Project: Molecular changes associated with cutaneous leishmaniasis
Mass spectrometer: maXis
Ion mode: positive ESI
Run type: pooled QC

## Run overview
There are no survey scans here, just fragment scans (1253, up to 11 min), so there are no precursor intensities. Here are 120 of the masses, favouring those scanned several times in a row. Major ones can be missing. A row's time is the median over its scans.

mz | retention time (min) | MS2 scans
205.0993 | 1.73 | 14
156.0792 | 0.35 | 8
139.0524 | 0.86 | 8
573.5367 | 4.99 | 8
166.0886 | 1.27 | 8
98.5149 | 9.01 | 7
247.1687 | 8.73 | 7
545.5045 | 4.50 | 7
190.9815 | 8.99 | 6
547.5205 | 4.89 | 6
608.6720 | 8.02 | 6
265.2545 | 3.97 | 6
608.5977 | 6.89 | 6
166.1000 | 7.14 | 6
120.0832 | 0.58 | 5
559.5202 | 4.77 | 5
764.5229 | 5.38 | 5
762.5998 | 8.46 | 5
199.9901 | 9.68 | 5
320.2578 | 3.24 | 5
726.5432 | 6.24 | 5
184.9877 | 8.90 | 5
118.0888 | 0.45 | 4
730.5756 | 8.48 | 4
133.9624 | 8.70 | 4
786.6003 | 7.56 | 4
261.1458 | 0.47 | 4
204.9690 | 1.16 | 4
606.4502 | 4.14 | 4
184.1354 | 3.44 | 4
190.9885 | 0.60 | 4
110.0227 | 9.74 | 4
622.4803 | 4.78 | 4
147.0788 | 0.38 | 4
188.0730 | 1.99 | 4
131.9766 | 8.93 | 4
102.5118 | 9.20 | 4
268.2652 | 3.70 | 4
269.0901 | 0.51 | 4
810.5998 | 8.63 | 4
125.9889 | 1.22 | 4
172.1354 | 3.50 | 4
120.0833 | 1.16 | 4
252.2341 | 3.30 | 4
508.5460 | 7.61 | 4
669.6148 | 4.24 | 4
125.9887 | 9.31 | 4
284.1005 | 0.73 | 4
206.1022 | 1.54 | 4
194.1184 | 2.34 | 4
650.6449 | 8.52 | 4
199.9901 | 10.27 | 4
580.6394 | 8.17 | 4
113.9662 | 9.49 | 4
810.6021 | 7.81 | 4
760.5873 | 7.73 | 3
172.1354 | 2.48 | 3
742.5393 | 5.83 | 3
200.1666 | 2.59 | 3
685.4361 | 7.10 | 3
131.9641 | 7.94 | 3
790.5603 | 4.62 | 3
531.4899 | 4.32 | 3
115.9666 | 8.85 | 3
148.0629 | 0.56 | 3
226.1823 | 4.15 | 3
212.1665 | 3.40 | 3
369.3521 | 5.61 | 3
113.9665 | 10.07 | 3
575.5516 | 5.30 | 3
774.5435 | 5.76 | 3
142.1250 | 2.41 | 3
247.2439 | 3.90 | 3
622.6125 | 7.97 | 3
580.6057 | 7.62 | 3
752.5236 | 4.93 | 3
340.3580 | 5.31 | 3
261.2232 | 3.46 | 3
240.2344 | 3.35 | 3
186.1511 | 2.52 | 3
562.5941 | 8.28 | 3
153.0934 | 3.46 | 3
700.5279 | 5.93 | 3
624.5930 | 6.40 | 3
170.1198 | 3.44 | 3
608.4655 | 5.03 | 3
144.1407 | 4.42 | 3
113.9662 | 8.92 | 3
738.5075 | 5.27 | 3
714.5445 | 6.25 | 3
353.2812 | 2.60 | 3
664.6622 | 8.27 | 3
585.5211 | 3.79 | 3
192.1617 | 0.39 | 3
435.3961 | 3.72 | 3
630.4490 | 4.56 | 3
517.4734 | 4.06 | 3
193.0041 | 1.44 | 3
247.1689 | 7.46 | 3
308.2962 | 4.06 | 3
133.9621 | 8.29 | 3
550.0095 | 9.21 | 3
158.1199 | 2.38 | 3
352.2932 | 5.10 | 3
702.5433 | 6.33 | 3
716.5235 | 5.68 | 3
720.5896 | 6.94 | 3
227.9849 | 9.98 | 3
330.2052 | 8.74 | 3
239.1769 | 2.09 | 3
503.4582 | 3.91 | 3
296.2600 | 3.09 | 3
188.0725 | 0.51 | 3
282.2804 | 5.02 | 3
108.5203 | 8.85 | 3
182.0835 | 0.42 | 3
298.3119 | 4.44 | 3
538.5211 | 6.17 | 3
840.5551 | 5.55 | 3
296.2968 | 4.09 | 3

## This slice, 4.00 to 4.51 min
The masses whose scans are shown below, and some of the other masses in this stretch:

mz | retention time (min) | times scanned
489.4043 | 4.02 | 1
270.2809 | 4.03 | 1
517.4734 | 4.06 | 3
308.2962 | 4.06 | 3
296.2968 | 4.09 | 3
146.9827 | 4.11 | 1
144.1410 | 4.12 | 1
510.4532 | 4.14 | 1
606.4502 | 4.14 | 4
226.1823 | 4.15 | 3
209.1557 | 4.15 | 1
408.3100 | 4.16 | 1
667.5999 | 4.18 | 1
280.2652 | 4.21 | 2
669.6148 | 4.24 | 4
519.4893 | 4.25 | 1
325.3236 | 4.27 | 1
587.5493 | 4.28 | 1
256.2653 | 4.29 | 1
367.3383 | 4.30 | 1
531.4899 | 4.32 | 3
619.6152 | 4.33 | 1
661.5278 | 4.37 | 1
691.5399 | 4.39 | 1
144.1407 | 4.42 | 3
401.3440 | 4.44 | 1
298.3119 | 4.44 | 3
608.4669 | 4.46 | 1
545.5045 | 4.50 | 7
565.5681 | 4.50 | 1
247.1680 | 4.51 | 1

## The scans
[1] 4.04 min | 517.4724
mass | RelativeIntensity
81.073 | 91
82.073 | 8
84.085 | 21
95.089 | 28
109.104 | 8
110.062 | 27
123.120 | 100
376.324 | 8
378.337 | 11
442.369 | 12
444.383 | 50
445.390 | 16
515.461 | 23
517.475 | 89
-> Peaks explained: 444.383 C29H50NO2+, 378.337 C24H44NO2+. Best ion formula, uncertain: C33H61N2O2+. Much of the strong signal is not assigned to this ion.

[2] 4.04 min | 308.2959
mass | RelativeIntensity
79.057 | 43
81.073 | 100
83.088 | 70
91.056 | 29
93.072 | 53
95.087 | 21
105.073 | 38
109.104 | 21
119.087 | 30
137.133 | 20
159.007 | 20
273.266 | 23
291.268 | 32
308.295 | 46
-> Best ion formula, uncertain: C20H38NO+. This scan alone may not settle the call. Much of the strong signal is not assigned to this ion.

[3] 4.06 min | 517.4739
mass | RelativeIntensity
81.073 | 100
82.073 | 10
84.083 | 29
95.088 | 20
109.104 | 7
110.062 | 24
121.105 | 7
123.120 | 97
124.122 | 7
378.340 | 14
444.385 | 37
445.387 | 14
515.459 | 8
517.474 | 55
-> Assigned ions: 444.385 C29H50NO2+, 378.340 C24H44NO2+. Best ion formula, uncertain: C33H61N2O2+. Much of the strong signal is not assigned to this ion.

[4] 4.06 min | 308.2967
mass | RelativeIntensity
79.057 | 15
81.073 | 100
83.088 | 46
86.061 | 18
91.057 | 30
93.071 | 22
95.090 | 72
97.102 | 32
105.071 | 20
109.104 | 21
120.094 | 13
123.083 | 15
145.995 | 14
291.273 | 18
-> Best ion formula, uncertain: C20H38NO+. This scan alone may not settle the call. Much of the strong signal is not assigned to this ion.

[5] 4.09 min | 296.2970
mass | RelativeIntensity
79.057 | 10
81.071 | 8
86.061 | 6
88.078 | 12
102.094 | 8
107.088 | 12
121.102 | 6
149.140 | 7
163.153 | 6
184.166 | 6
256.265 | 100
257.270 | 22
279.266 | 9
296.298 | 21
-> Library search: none. Tentative formulas, best first: C19H38NO+ 0.33. Low-mass fragments fit 86.061 C4H8NO+.

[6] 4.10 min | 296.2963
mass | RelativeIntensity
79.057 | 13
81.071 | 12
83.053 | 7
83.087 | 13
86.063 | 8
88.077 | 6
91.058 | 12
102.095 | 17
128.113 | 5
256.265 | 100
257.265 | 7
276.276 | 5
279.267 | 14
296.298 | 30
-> Fragments: 279.267 C19H35O+, 256.265 C16H34NO+, 81.071 C6H9+. Best ion formula, uncertain: C19H38NO+. Confidence 0.68.

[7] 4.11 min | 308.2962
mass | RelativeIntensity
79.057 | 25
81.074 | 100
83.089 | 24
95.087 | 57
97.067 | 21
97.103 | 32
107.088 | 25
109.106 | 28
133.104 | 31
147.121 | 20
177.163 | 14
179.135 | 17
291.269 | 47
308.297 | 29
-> Assigned product ions: 291.269 C20H35O+, 177.163 C13H21+. Best ion formula, uncertain: C20H38NO+. Much of the strong signal is not assigned to this ion.

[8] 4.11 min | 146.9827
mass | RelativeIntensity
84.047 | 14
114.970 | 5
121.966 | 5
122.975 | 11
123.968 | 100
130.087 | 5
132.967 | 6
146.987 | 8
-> Likely inorganic or metal-containing ion. Confidence 0.80.

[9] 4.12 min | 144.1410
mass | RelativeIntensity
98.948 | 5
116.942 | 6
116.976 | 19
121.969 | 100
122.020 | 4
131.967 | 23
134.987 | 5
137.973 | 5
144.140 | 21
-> Likely inorganic or metal-containing ion. Confidence 0.80.

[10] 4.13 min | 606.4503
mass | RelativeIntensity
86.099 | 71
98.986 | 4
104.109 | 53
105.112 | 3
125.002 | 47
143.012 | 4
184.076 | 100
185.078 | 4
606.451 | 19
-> Likely the lipid LPC 24:1 (C32H64NO7P, [M+H]+). Confidence 0.76.

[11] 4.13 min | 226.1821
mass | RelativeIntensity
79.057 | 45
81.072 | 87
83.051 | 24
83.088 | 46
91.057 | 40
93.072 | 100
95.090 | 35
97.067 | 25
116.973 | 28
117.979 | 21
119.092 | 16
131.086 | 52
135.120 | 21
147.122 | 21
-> Best ion formula, uncertain: C13H24NO2+. This spectrum alone may not be enough to confirm it. Much of the strong signal is not assigned to this ion.

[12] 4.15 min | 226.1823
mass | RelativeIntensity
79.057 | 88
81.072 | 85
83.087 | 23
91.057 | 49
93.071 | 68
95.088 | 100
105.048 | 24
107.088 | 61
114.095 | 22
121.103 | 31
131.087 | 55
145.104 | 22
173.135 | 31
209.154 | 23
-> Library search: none. No formula scored well.

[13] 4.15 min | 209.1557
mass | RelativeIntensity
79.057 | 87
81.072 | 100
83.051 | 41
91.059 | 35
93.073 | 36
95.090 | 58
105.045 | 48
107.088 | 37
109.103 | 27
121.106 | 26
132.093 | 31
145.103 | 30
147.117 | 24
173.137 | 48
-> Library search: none. No formula scored well.

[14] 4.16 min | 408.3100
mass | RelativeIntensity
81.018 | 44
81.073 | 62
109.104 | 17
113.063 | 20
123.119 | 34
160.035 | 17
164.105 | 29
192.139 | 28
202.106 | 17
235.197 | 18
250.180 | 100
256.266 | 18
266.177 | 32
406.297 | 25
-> Assigned ions: 266.177 C15H24NO3+, 250.180 C15H24NO2+. Best ion formula, uncertain: C24H42NO4+. Much of the strong signal is not assigned to this ion.

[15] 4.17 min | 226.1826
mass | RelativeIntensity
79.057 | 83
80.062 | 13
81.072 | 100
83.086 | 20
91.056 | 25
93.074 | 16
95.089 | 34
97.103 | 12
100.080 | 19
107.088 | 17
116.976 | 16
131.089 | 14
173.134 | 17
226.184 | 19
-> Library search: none. No formula scored well. Low-mass fragments fit 97.103 C7H13+, 83.086 C6H11+.

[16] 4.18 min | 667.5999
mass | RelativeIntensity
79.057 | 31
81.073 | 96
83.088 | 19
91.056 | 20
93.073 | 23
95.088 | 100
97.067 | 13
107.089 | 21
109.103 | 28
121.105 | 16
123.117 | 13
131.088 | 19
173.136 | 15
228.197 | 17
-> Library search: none. No formula scored well. Low-mass fragments fit 123.117 C9H15+.

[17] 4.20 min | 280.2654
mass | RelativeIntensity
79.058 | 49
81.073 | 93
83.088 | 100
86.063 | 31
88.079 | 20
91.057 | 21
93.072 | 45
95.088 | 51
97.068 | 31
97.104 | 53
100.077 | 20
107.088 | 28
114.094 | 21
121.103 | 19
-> Best ion formula, uncertain: C18H34NO+. This scan alone may not settle the call. Much of the strong signal is not assigned to this ion.

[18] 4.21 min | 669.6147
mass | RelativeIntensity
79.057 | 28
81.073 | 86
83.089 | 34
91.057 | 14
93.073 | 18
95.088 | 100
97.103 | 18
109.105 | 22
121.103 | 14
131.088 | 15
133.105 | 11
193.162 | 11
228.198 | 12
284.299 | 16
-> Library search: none. No formula scored well.

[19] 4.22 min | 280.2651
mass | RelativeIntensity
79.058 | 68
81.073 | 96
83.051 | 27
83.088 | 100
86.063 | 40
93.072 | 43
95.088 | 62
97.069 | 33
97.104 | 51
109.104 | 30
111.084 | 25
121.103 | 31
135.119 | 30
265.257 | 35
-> Ion formula C18H34NO+; adduct and structure open. This scan alone may not settle the call. Much of the strong signal is not assigned to this ion.

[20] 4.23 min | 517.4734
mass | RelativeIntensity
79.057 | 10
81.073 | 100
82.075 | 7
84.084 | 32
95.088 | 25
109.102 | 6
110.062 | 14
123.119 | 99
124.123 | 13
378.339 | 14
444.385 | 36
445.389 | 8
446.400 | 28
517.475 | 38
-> Peaks explained: 446.400 C29H52NO2+, 444.385 C29H50NO2+. Best ion formula, uncertain: C33H61N2O2+. Much of the strong signal is not assigned to this ion.

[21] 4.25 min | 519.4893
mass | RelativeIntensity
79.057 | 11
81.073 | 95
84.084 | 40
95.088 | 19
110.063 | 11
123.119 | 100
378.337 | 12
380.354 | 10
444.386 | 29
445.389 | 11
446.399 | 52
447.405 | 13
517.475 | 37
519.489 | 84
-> Best ion formula, uncertain: C33H63N2O2+. Much of the strong signal is not assigned to this ion.

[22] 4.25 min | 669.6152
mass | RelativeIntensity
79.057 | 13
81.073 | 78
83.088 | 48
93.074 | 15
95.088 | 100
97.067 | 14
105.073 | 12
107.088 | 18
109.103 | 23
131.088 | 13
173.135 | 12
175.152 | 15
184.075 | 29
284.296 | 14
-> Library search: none. No formula scored well. Low-mass fragments fit 109.103 C8H13+.

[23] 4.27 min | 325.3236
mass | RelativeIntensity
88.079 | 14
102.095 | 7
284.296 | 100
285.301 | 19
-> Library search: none. Tentative formulas, best first: C20H41N2O+ 0.18.

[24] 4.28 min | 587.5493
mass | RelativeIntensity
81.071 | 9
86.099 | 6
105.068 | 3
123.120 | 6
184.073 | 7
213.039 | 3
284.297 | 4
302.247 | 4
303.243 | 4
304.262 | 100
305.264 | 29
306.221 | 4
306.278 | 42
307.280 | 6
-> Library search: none. Tentative formulas, best first: C38H71N2O2+ 0.27. Low-mass fragments fit 81.071 C6H9+.

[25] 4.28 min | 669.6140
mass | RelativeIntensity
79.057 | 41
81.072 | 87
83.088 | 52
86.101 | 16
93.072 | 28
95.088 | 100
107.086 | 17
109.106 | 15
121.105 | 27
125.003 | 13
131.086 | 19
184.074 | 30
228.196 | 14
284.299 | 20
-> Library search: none. No formula scored well. Low-mass fragments fit 131.086 C10H11+, 107.086 C8H11+.

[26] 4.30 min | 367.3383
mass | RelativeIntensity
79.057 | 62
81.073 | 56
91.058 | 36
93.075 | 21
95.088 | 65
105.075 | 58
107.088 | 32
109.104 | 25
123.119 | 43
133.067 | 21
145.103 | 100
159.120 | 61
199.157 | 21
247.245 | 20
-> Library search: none. No formula scored well. Low-mass fragments fit 145.103 C11H13+.

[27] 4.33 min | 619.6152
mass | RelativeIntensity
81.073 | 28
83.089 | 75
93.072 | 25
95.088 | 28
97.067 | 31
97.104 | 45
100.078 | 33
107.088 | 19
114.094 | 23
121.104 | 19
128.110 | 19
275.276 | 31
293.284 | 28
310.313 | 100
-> Best ion formula, uncertain: C40H79N2O2+. This scan alone may not settle the call. Much of the strong signal is not assigned to this ion.

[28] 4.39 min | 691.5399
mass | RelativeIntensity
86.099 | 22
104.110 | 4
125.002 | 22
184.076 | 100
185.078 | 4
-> Best ion formula, uncertain: C37H76N2O7P+. Confidence 0.62.

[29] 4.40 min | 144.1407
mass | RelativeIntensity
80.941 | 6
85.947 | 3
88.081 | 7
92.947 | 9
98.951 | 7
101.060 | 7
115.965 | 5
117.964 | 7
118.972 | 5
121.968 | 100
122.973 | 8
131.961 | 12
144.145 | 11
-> Likely inorganic or metal-containing ion. Confidence 0.80.

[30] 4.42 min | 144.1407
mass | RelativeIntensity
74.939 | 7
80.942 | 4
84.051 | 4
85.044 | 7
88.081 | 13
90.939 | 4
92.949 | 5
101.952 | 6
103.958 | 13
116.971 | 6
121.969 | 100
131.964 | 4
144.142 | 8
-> Likely inorganic or metal-containing ion. This scan alone may not settle the call. Confidence 0.74.

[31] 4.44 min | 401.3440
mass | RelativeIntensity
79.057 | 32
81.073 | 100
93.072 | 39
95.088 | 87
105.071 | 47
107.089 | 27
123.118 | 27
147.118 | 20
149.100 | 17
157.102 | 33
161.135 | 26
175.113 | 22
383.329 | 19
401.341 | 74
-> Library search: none. No formula scored well. Low-mass fragments fit 157.102 C12H13+, 147.118 C11H15+, 123.118 C9H15+, 105.071 C8H9+.

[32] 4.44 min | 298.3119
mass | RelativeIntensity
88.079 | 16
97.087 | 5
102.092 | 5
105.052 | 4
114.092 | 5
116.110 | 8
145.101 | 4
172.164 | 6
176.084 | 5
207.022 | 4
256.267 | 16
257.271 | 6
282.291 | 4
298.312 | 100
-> Assigned product ions: 114.092 C6H12NO+, 102.092 C5H12NO+. Best ion formula, uncertain: C19H40NO+.

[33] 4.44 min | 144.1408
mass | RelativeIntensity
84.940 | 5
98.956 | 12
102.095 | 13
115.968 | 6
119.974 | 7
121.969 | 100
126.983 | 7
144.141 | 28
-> Likely inorganic or metal-containing ion. This scan alone may not settle the call. Confidence 0.75.

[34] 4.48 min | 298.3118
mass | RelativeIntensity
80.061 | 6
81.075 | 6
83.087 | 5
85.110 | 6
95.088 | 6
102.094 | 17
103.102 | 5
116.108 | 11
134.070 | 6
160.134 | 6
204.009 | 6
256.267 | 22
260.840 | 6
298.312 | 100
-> Best ion formula, uncertain: C19H40NO+. This scan alone may not settle the call.

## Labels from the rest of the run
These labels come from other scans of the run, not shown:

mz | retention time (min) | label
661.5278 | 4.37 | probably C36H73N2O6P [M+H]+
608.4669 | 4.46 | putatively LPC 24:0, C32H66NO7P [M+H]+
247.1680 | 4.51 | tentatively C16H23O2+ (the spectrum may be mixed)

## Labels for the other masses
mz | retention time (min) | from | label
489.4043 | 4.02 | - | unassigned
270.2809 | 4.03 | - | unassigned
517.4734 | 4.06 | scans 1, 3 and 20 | tentatively C33H61N2O2+ (the spectrum may be mixed)
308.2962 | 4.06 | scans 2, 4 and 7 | tentatively C20H38NO+ (the spectrum may be mixed)
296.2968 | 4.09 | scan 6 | tentatively C19H38NO+
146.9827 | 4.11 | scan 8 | probably an inorganic or metal-containing ion
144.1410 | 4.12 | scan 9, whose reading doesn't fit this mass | unassigned
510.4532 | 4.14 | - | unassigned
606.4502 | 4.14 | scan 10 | likely LPC 24:1, C32H64NO7P [M+H]+
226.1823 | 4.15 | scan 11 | tentatively C13H24NO2+ (the spectrum may be mixed)
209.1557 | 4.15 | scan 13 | unassigned
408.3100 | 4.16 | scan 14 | tentatively C24H42NO4+ (the spectrum may be mixed)
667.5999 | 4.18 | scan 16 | unassigned
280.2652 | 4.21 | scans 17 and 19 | tentatively C18H34NO+ (the spectrum may be mixed)
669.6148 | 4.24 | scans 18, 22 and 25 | unassigned
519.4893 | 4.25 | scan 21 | tentatively C33H63N2O2+ (the spectrum may be mixed)
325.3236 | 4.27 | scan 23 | unassigned
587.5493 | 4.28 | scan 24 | unassigned
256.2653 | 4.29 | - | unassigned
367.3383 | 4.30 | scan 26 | unassigned
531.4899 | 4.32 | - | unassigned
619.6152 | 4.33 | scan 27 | tentatively C40H79N2O2+ (the spectrum may be mixed)
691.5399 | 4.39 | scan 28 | tentatively C37H76N2O7P+
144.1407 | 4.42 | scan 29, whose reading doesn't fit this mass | unassigned
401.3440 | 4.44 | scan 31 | unassigned
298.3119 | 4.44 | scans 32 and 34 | tentatively C19H40NO+
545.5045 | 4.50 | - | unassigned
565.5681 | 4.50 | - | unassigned